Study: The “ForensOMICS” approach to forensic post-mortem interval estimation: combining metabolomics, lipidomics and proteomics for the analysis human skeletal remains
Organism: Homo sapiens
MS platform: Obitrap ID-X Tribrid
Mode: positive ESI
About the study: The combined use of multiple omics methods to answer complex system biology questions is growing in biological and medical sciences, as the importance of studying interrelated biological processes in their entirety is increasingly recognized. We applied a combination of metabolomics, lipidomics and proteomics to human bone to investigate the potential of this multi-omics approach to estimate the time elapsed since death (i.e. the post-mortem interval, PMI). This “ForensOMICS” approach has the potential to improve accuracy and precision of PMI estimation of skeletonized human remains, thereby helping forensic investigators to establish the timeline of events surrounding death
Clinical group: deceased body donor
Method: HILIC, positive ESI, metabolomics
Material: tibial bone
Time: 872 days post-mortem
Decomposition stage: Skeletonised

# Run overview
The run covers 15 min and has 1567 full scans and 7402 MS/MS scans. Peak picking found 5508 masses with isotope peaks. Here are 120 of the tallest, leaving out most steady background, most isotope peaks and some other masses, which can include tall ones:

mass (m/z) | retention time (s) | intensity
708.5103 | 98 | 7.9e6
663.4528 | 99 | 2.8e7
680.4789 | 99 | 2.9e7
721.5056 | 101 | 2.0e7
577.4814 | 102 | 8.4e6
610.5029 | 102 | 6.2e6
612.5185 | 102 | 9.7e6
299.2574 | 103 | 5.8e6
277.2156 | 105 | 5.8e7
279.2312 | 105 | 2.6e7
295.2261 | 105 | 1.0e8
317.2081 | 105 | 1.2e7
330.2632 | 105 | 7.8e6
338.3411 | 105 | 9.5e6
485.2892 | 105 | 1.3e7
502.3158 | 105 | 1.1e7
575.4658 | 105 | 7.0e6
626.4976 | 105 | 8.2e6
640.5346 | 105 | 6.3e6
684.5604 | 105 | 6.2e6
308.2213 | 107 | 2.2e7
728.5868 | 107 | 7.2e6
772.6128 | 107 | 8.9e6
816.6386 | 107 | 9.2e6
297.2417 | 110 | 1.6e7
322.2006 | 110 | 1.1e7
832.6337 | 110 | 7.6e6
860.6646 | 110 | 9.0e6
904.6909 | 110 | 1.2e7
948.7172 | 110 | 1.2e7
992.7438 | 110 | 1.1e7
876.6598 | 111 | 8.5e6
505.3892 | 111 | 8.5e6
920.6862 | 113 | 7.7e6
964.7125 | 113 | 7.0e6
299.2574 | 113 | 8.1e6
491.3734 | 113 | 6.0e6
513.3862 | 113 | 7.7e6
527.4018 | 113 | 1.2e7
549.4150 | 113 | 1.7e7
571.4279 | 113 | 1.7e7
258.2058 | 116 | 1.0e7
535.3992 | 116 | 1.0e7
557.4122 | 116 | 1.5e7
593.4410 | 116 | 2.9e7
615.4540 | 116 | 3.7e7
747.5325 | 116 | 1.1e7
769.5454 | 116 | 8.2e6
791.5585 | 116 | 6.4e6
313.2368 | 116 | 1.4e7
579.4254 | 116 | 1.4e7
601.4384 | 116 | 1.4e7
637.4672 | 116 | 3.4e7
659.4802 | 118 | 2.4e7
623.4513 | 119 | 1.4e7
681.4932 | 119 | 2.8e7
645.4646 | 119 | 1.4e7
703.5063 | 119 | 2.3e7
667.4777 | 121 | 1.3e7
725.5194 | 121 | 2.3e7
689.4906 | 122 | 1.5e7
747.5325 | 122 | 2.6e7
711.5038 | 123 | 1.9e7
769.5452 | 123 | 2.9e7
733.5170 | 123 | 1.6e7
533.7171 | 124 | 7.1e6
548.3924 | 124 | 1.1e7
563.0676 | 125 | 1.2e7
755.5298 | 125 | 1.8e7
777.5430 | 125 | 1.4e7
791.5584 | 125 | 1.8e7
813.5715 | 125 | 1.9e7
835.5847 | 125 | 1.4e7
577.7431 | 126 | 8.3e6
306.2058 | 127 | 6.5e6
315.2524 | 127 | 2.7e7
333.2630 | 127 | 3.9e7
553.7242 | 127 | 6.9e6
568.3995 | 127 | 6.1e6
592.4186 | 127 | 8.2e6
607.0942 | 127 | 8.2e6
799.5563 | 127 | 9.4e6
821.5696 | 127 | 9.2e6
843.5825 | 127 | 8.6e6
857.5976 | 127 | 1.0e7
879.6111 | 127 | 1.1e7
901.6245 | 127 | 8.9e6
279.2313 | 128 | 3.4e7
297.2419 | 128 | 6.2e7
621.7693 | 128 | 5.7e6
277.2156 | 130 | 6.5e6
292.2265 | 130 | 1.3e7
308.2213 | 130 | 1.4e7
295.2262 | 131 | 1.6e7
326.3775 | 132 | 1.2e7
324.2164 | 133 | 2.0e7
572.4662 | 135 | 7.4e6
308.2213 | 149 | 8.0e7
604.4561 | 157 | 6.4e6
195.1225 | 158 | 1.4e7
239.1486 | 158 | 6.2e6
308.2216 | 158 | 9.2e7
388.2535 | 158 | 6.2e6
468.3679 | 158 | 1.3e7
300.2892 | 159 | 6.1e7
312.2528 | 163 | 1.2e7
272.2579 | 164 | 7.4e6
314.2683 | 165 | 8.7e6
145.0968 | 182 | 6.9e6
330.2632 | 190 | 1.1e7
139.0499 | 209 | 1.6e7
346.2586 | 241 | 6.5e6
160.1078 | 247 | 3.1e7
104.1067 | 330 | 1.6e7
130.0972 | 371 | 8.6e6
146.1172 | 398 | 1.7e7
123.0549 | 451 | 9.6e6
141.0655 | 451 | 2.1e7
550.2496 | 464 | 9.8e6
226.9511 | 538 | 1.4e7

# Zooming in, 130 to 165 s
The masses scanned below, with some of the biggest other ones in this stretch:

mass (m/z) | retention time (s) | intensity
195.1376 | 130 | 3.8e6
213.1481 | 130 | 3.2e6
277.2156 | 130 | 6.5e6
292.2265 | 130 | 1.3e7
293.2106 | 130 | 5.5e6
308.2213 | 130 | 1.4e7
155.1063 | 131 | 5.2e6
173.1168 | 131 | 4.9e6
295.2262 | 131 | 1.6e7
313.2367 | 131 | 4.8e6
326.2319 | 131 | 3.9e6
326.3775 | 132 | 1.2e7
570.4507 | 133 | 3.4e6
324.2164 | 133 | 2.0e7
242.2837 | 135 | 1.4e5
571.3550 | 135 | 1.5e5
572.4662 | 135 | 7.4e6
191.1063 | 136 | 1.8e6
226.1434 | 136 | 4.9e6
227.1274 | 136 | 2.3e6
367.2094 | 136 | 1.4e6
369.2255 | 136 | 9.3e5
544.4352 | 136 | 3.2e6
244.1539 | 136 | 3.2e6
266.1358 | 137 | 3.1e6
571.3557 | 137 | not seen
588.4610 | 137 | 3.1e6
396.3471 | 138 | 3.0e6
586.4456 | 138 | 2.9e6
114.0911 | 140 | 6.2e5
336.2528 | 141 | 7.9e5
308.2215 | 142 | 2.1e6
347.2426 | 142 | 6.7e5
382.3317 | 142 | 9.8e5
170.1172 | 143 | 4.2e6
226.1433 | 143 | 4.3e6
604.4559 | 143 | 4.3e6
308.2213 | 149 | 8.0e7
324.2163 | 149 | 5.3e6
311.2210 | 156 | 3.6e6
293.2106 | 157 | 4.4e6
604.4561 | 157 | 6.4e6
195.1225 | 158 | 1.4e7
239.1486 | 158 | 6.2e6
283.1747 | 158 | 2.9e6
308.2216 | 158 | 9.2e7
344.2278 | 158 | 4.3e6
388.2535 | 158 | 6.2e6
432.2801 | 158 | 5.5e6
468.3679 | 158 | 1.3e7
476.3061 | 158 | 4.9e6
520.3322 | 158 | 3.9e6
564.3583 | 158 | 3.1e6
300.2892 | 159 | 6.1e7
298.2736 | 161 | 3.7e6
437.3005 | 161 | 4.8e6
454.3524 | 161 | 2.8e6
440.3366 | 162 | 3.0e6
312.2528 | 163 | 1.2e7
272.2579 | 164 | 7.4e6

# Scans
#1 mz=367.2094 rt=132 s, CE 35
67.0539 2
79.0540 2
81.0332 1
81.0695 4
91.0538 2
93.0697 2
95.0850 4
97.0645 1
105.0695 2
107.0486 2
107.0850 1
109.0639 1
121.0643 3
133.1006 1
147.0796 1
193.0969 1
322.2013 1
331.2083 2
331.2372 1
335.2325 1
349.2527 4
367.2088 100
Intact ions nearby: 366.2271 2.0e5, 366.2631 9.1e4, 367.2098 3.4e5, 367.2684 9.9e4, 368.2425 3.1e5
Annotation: Ion formula probably C20H31O6+. This scan alone may not settle the call.
Assigned peaks: 67.0539: C5H7+ | 79.0540: C6H7+ | 81.0332: C5H5O+ | 81.0695: C6H9+ | 91.0538: C7H7+ | 93.0697: C7H9+ | 95.0850: C7H11+ | 97.0645: C6H9O+ | 105.0695: C8H9+ | 107.0486: C7H7O+ | 107.0850: C8H11+ | 109.0639: C7H9O+ | 121.0643: C8H9O+ | 133.1006: C10H13+ | 147.0796: C10H11O+ | 367.2088: C20H31O6+ precursor
Structure candidates for C20H30O6 [M+H]+, most likely first: O=C1C2OC3(CCCCCC3)OC2COC12COC1(CCCCCC1)O2, p=0.22 | not listed, p=0.78

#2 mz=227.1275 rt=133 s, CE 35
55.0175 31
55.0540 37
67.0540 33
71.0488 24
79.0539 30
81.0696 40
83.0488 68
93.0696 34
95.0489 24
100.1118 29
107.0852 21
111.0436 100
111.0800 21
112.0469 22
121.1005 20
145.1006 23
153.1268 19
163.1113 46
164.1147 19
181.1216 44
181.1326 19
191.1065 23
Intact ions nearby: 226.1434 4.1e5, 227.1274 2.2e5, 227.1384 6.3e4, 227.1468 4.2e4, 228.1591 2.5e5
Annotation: Ion C12H19O4+, likely [M+H]+ of C12H18O4; structure open. Another ion of the same compound would help confirm this.
Assigned peaks: 55.0175: C3H3O+ loss of C9H16O3 | 55.0540: C4H7+ loss of C8H12O4 | 67.0540: C5H7+ loss of C7H12O4 | 71.0488: C4H7O+ loss of C8H12O3 | 79.0539: C6H7+ loss of C6H12O4 | 81.0696: C6H9+ loss of C6H10O4 | 83.0488: C5H7O+ loss of C7H12O3 | 93.0696: C7H9+ loss of C5H10O4 | 95.0489: C6H7O+ loss of C6H12O3 | 107.0852: C8H11+ loss of C4H8O4 | 111.0436: C6H7O2+ loss of C6H12O2 | 111.0800: C7H11O+ loss of C5H8O3 | 121.1005: C9H13+ loss of C3H6O4 | 145.1006: C11H13+ | 153.1268: C10H17O+ loss of C2H2O3 | 163.1113: C11H15O+ loss of CH2O2 + H2O | 181.1216: C11H17O2+ loss of CH2O2 | 191.1065: C12H15O2+ loss of 2 H2O

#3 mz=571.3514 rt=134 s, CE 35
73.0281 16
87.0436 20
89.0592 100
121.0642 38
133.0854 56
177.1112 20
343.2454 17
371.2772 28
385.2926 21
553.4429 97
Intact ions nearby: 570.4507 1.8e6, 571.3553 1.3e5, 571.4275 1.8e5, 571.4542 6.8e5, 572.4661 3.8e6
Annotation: No confident formula. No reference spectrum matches. The spectrum may be mixed.

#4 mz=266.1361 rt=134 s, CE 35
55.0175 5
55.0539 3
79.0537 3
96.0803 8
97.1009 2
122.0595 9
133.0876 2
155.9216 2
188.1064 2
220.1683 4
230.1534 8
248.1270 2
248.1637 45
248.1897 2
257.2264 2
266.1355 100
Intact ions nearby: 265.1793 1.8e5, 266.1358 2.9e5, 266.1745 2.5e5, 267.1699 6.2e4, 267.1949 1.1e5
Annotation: Ion formula C12H21NNaO4+; adduct and structure open. Another ion of the same compound would help confirm this. The spectrum may be mixed.

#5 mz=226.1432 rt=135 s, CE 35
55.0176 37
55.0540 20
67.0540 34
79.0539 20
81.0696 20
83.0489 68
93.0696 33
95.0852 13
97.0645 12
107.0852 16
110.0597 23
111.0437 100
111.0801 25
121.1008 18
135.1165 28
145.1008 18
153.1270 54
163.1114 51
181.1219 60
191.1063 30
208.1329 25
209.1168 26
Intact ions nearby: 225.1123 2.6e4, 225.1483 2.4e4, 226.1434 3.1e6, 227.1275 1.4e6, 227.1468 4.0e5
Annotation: Ion formula C12H20NO3+; adduct and structure open.
Assigned peaks: 55.0176: C3H3O+ loss of C9H17NO2 | 55.0540: C4H7+ loss of C8H13NO3 | 67.0540: C5H7+ loss of C7H13NO3 | 79.0539: C6H7+ loss of C6H13NO3 | 81.0696: C6H9+ loss of C6H11NO3 | 83.0489: C5H7O+ loss of C7H13NO2 | 93.0696: C7H9+ loss of C5H11NO3 | 95.0852: C7H11+ loss of C5H9NO3 | 97.0645: C6H9O+ loss of C6H11NO2 | 107.0852: C8H11+ loss of C4H9NO3 | 110.0597: C6H8NO+ loss of C6H12O2 | 111.0437: C6H7O2+ loss of C6H13NO | 111.0801: C7H11O+ loss of C5H9NO2 | 121.1008: C9H13+ loss of C3H7NO3 | 135.1165: C10H15+ loss of C2H5NO3 | 145.1008: C11H13+ | 153.1270: C10H17O+ loss of C2H3NO2 | 163.1114: C11H15O+ loss of CH5NO2 | 181.1219: C11H17O2+ loss of CH3NO | 191.1063: C12H15O2+ loss of H2O + NH3 | 208.1329: C12H18NO2+ loss of H2O | 209.1168: C12H17O3+ loss of NH3

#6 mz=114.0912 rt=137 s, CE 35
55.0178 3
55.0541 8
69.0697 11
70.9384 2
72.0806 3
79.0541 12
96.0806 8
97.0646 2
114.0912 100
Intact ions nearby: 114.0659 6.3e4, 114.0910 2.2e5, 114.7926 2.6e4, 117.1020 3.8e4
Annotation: Ion formula C6H12NO+; adduct and structure open.
Assigned peaks: 55.0178: C3H3O+ loss of C3H9N | 55.0541: C4H7+ loss of C2H5NO | 69.0697: C5H9+ loss of CH3NO | 72.0806: C4H10N+ loss of C2H2O | 79.0541: C6H7+ loss of H2O + NH3 | 96.0806: C6H10N+ loss of H2O | 97.0646: C6H9O+ loss of NH3 | 114.0912: C6H12NO+ precursor

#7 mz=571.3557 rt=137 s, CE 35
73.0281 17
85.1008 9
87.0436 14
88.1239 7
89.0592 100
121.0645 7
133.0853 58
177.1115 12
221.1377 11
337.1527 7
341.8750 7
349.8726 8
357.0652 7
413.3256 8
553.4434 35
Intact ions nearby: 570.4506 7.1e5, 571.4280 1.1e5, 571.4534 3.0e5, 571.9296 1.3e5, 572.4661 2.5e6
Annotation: No confident formula. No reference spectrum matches.

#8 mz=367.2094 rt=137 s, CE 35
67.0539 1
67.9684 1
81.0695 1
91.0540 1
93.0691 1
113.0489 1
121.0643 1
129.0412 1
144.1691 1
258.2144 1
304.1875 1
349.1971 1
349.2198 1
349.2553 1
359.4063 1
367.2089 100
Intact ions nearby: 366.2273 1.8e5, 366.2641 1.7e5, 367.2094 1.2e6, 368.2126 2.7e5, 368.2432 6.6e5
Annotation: Ion formula probably C18H32NaO6+. This scan alone may not settle the call.

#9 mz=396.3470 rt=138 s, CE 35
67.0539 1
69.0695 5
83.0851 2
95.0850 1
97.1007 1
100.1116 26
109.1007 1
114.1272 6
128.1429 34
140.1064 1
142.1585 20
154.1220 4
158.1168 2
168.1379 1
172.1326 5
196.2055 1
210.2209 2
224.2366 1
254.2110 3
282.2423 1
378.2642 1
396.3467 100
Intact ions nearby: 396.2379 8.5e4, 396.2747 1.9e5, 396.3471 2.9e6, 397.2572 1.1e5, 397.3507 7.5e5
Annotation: Ion C24H46NO3+, likely [M+H]+ of C24H45NO3; structure open. This scan alone may not settle the call.
Assigned peaks: 69.0695: C5H9+ | 83.0851: C6H11+ | 95.0850: C7H11+ | 100.1116: C6H14N+ | 114.1272: C7H16N+ | 128.1429: C8H18N+ | 142.1585: C9H20N+ | 154.1220: C9H16NO+ | 158.1168: C8H16NO2+ | 172.1326: C9H18NO2+ | 210.2209: C14H28N+ loss of C10H18O3 | 254.2110: C15H28NO2+ loss of C9H18O | 396.3467: C24H46NO3+ precursor
Structure candidates for C24H45NO3 [M+H]+, most likely first: 4-[(hexadecanoylamino)methyl]cyclohexane-1-carboxylic acid, CCCCCCCCCCCCCCCC(=O)NCC1CCC(C(=O)O)CC1, p=0.17 | not listed, p=0.83

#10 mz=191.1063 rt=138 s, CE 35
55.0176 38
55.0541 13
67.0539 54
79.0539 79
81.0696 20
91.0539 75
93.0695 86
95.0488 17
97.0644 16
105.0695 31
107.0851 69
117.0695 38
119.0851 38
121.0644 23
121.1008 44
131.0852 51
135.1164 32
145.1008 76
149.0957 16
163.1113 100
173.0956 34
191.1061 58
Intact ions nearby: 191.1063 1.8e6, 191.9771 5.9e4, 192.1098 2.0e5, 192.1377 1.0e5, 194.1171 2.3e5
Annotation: Elutes with scan 2, and the two masses fit one molecule, C12H18O4, as [M+H]+ there and [M+H-2H2O]+ here. The ion is then C12H15O2+.
Assigned peaks: 55.0176: C3H3O+ loss of C9H12O | 55.0541: C4H7+ loss of C8H8O2 | 67.0539: C5H7+ loss of C7H8O2 | 79.0539: C6H7+ loss of C6H8O2 | 81.0696: C6H9+ loss of C6H6O2 | 91.0539: C7H7+ loss of C5H8O2 | 93.0695: C7H9+ loss of C5H6O2 | 95.0488: C6H7O+ loss of C6H8O | 97.0644: C6H9O+ loss of C6H6O | 105.0695: C8H9+ loss of C4H6O2 | 107.0851: C8H11+ loss of C4H4O2 | 117.0695: C9H9+ loss of C3H6O2 | 119.0851: C9H11+ loss of C3H4O2 | 121.0644: C8H9O+ loss of C4H6O | 121.1008: C9H13+ loss of C3H2O2 | 131.0852: C10H11+ loss of C2H4O2 | 135.1164: C10H15+ loss of C2O2 | 145.1008: C11H13+ loss of CH2O2 | 149.0957: C10H13O+ loss of C2H2O | 163.1113: C11H15O+ loss of CO | 173.0956: C12H13O+ loss of H2O | 191.1061: C12H15O2+ precursor

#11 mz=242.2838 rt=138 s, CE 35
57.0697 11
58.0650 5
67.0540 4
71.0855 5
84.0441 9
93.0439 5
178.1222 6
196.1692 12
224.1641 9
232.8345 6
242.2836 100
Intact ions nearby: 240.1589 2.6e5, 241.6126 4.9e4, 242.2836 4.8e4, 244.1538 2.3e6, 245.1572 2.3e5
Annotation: Ion formula C16H36N+; adduct and structure open.

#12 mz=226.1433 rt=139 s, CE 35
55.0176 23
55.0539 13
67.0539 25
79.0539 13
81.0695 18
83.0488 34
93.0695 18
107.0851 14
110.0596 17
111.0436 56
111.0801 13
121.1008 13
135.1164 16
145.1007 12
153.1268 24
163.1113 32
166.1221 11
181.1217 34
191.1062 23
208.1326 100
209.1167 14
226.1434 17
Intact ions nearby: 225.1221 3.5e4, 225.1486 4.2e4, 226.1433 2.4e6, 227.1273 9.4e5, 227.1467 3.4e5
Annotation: Ion formula C12H20NO3+; adduct and structure open.
Assigned peaks: 55.0176: C3H3O+ loss of C9H17NO2 | 55.0539: C4H7+ loss of C8H13NO3 | 67.0539: C5H7+ loss of C7H13NO3 | 79.0539: C6H7+ loss of C6H13NO3 | 81.0695: C6H9+ loss of C6H11NO3 | 83.0488: C5H7O+ loss of C7H13NO2 | 93.0695: C7H9+ loss of C5H11NO3 | 107.0851: C8H11+ loss of C4H9NO3 | 110.0596: C6H8NO+ loss of C6H12O2 | 111.0436: C6H7O2+ loss of C6H13NO | 111.0801: C7H11O+ loss of C5H9NO2 | 121.1008: C9H13+ loss of C3H7NO3 | 135.1164: C10H15+ loss of C2H5NO3 | 145.1007: C11H13+ | 153.1268: C10H17O+ loss of C2H3NO2 | 163.1113: C11H15O+ loss of CH5NO2 | 166.1221: C10H16NO+ loss of C2H4O2 | 181.1217: C11H17O2+ loss of CH3NO | 191.1062: C12H15O2+ loss of H2O + NH3 | 208.1326: C12H18NO2+ loss of H2O | 209.1167: C12H17O3+ loss of NH3 | 226.1434: C12H20NO3+ precursor

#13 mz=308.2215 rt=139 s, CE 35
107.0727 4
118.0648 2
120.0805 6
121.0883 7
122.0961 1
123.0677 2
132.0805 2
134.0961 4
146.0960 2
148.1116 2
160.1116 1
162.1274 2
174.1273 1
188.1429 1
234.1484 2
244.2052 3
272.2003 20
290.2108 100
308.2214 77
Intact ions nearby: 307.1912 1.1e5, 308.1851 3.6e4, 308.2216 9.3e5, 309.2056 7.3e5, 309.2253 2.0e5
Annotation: Ion C18H30NO3+, likely [M+H]+ of C18H29NO3; structure open.
Assigned peaks: 120.0805: C8H10N+ loss of C10H20O3 | 272.2003: C18H26NO+ loss of 2 H2O | 290.2108: C18H28NO2+ loss of H2O | 308.2214: C18H30NO3+ precursor

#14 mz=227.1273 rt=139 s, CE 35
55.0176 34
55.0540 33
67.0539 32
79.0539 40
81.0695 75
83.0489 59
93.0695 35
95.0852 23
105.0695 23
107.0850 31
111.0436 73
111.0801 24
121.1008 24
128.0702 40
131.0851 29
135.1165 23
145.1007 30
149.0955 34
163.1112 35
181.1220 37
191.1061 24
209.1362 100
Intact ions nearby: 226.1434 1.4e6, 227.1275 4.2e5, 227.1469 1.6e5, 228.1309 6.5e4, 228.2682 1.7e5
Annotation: Ion C12H19O4+, likely [M+H]+ of C12H18O4; structure open.
Assigned peaks: 55.0176: C3H3O+ loss of C9H16O3 | 55.0540: C4H7+ loss of C8H12O4 | 67.0539: C5H7+ loss of C7H12O4 | 79.0539: C6H7+ loss of C6H12O4 | 81.0695: C6H9+ loss of C6H10O4 | 83.0489: C5H7O+ loss of C7H12O3 | 93.0695: C7H9+ loss of C5H10O4 | 95.0852: C7H11+ loss of C5H8O4 | 105.0695: C8H9+ loss of C4H10O4 | 107.0850: C8H11+ loss of C4H8O4 | 111.0436: C6H7O2+ loss of C6H12O2 | 111.0801: C7H11O+ loss of C5H8O3 | 121.1008: C9H13+ loss of C3H6O4 | 131.0851: C10H11+ | 135.1165: C10H15+ loss of C2H4O4 | 145.1007: C11H13+ | 149.0955: C10H13O+ loss of C2H6O3 | 163.1112: C11H15O+ loss of CH2O2 + H2O | 181.1220: C11H17O2+ loss of CH2O2 | 191.1061: C12H15O2+ loss of 2 H2O

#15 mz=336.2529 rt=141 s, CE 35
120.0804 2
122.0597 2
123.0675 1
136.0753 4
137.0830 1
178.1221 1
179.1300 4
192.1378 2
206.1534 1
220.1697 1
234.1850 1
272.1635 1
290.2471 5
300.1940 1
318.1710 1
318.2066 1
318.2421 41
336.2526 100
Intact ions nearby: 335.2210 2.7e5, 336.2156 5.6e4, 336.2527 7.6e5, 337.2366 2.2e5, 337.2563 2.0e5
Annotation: Ion C20H34NO3+, likely [M+H]+ of C20H33NO3; structure open.
Assigned peaks: 120.0804: C8H10N+ | 122.0597: C7H8NO+ | 136.0753: C8H10NO+ | 179.1300: C11H17NO+• | 192.1378: C12H18NO+ loss of C8H16O2 | 290.2471: C19H32NO+ loss of CH2O2 | 318.2421: C20H32NO2+ loss of H2O | 336.2526: C20H34NO3+ precursor

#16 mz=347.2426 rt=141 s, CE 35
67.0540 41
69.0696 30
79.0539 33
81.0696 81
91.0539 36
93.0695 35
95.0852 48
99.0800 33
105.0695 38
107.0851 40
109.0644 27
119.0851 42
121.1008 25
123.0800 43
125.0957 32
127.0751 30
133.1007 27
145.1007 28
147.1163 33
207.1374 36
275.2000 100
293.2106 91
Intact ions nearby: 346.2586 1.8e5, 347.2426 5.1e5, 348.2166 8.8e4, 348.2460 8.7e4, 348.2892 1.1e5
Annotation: Ion C18H35O6+, likely [M+H]+ of C18H34O6; structure open. Class: Fatty Acyls.
Assigned peaks: 67.0540: C5H7+ | 69.0696: C5H9+ | 79.0539: C6H7+ | 81.0696: C6H9+ | 91.0539: C7H7+ | 93.0695: C7H9+ | 95.0852: C7H11+ | 99.0800: C6H11O+ | 105.0695: C8H9+ | 107.0851: C8H11+ | 109.0644: C7H9O+ | 119.0851: C9H11+ | 121.1008: C9H13+ | 123.0800: C8H11O+ | 125.0957: C8H13O+ | 127.0751: C7H11O2+ | 133.1007: C10H13+ | 145.1007: C11H13+ | 147.1163: C11H15+ | 275.2000: C18H27O2+ | 293.2106: C18H29O3+ loss of 3 H2O

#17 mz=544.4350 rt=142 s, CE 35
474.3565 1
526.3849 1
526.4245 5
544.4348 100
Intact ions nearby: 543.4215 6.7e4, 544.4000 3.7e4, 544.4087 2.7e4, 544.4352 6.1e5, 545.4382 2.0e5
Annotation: Ion formula C34H58NO4+; adduct and structure open.
Assigned peaks: 474.3565: C29H48NO4+ loss of C5H10 | 526.4245: C34H56NO3+ loss of H2O | 544.4348: C34H58NO4+ precursor

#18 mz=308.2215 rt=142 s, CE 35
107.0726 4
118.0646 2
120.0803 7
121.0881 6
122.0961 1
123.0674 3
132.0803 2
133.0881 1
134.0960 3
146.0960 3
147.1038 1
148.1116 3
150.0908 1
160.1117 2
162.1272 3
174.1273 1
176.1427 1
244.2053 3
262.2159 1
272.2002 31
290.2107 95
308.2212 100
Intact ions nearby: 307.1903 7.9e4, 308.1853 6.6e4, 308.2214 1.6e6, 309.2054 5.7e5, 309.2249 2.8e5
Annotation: Ion C18H30NO3+, likely [M+H]+ of C18H29NO3; structure open.
Assigned peaks: 120.0803: C8H10N+ loss of C10H20O3 | 272.2002: C18H26NO+ loss of 2 H2O | 290.2107: C18H28NO2+ loss of H2O | 308.2212: C18H30NO3+ precursor

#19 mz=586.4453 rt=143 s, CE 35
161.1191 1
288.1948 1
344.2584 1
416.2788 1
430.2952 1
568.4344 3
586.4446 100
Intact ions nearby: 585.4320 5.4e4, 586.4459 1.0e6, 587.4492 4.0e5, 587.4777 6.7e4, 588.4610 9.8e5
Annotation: Ion formula C36H60NO5+; adduct and structure open.
Assigned peaks: 161.1191: C11H15N+• | 288.1948: C18H26NO2+ | 416.2788: C25H38NO4+ loss of C11H22O | 568.4344: C36H58NO4+ loss of H2O | 586.4446: C36H60NO5+ precursor

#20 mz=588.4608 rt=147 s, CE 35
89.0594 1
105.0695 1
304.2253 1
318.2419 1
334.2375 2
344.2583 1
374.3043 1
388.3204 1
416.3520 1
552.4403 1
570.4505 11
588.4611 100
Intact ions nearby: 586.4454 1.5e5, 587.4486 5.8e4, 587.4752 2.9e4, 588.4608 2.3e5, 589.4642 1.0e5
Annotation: Ion C36H62NO5+; neutral C36H61NO5, RDBE 7; structure open.
Assigned peaks: 105.0695: C8H9+ | 304.2253: C19H30NO2+ | 318.2419: C20H32NO2+ | 334.2375: C20H32NO3+ | 374.3043: C24H40NO2+ | 388.3204: C25H42NO2+ | 416.3520: C27H46NO2+ loss of C9H16O3 | 552.4403: C36H58NO3+ loss of 2 H2O | 570.4505: C36H60NO4+ loss of H2O | 588.4611: C36H62NO5+ precursor

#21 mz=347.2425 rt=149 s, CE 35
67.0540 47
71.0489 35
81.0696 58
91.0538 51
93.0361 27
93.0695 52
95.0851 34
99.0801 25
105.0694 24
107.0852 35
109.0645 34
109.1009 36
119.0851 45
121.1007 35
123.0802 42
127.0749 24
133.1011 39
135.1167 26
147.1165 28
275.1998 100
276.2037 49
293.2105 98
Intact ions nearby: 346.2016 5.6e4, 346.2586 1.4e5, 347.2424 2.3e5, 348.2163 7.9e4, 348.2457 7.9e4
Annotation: Ion C18H35O6+, likely [M+H]+ of C18H34O6; structure open.
Assigned peaks: 67.0540: C5H7+ | 71.0489: C4H7O+ | 81.0696: C6H9+ | 91.0538: C7H7+ | 93.0695: C7H9+ | 95.0851: C7H11+ | 99.0801: C6H11O+ | 105.0694: C8H9+ | 107.0852: C8H11+ | 109.0645: C7H9O+ | 109.1009: C8H13+ | 119.0851: C9H11+ | 121.1007: C9H13+ | 123.0802: C8H11O+ | 127.0749: C7H11O2+ | 133.1011: C10H13+ | 135.1167: C10H15+ | 147.1165: C11H15+ | 275.1998: C18H27O2+ | 293.2105: C18H29O3+ loss of 3 H2O

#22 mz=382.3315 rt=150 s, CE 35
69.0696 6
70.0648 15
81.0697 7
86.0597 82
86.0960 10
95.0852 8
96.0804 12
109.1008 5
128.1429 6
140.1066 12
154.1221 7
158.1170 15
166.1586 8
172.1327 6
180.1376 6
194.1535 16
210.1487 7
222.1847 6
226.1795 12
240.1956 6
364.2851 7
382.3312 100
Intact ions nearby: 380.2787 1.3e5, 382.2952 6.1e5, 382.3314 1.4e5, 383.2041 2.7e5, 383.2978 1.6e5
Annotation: Ion formula probably C23H44NO3+. The spectrum may be mixed.
Assigned peaks: 69.0696: C5H9+ | 70.0648: C4H8N+ | 81.0697: C6H9+ | 86.0597: C4H8NO+ | 86.0960: C5H12N+ | 95.0852: C7H11+ | 96.0804: C6H10N+ | 109.1008: C8H13+ | 128.1429: C8H18N+ | 140.1066: C8H14NO+ | 154.1221: C9H16NO+ | 158.1170: C8H16NO2+ | 166.1586: C11H20N+ | 172.1327: C9H18NO2+ | 180.1376: C11H18NO+ | 194.1535: C12H20NO+ loss of C11H24O2 | 210.1487: C12H20NO2+ loss of C11H24O | 222.1847: C14H24NO+ loss of C9H20O2 | 226.1795: C13H24NO2+ loss of C10H20O | 240.1956: C14H26NO2+ loss of C9H18O | 382.3312: C23H44NO3+ precursor

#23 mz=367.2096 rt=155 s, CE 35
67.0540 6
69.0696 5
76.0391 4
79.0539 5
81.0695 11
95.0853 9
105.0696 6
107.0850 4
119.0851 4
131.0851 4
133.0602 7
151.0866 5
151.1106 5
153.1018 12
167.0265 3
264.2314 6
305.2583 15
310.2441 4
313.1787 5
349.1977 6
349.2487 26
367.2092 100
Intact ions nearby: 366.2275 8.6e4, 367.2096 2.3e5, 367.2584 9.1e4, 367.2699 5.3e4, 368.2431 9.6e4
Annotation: Ion formula probably C18H32NaO6+. Another ion of the same compound would help confirm this.

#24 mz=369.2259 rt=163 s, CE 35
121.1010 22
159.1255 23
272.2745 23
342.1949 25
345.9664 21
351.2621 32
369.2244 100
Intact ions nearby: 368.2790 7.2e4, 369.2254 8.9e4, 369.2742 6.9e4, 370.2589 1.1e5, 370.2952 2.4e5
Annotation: Ion formula probably C20H33O6+. This scan alone may not settle the call.

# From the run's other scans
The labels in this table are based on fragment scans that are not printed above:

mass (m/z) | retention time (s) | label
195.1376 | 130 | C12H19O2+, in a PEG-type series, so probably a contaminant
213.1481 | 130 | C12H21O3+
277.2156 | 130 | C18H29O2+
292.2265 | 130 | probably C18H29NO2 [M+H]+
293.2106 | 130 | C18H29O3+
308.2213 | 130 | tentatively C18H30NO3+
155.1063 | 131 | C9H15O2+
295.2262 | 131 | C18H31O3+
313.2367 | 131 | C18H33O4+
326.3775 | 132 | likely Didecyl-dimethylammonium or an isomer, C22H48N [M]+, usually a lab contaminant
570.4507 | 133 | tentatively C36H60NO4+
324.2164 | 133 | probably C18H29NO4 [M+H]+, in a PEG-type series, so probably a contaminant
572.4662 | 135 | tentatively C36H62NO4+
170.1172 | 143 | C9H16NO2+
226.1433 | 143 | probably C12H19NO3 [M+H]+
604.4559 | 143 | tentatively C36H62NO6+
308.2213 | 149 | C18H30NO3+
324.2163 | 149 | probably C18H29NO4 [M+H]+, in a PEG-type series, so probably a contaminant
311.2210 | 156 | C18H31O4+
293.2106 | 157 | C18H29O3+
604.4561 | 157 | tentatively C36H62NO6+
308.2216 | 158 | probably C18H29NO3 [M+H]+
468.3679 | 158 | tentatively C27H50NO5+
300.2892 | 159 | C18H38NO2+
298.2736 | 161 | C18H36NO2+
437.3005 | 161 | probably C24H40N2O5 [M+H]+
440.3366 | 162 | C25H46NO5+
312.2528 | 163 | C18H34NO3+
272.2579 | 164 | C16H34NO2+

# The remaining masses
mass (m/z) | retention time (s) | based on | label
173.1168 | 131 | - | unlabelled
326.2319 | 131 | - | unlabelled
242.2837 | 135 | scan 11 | probably C16H36N+
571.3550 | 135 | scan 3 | unlabelled
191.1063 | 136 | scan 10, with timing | probably [M+H-2H2O]+ of the molecule that gives 227.1274 (C12H18O4)
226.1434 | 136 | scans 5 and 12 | C12H20NO3+
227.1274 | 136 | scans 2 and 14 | probably C12H18O4 [M+H]+
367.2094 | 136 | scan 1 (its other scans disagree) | tentatively C20H31O6+
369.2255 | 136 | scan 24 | tentatively C20H33O6+
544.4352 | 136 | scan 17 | C34H58NO4+
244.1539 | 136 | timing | probably [M+NH4]+ of the molecule that gives 227.1274 (C12H18O4)
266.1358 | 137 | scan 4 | probably C12H21NNaO4+ (the spectrum may be mixed)
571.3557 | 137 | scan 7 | unlabelled
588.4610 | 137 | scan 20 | C36H62NO5+
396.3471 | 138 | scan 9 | probably C24H45NO3 [M+H]+
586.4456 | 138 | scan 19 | C36H60NO5+
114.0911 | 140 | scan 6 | C6H12NO+
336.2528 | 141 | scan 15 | probably C20H33NO3 [M+H]+
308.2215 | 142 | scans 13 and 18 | probably C18H29NO3 [M+H]+
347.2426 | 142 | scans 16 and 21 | probably C18H34O6 [M+H]+
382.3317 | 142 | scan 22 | tentatively C23H44NO3+ (the spectrum may be mixed)
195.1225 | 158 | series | probably a PEG-type polymer or detergent, in a series 44.026 Da apart in neutral mass
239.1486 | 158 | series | probably a PEG-type polymer or detergent, in a series 44.026 Da apart in neutral mass
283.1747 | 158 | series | probably a PEG-type polymer or detergent, in a series 44.026 Da apart in neutral mass
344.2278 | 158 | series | probably a PEG-type polymer or detergent, in a series 44.026 Da apart in neutral mass
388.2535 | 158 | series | probably a PEG-type polymer or detergent, in a series 44.026 Da apart in neutral mass
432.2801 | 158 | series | probably a PEG-type polymer or detergent, in a series 44.026 Da apart in neutral mass
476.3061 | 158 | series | probably a PEG-type polymer or detergent, in a series 44.026 Da apart in neutral mass
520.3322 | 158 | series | probably a PEG-type polymer or detergent, in a series 44.026 Da apart in neutral mass
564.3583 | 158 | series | probably a PEG-type polymer or detergent, in a series 44.026 Da apart in neutral mass
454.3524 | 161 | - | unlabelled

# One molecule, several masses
- At 136 s, 3 masses probably come from one molecule, C12H18O4: 227.1274 [M+H]+, 244.1539 [M+NH4]+ and 191.1063 [M+H-2H2O]+.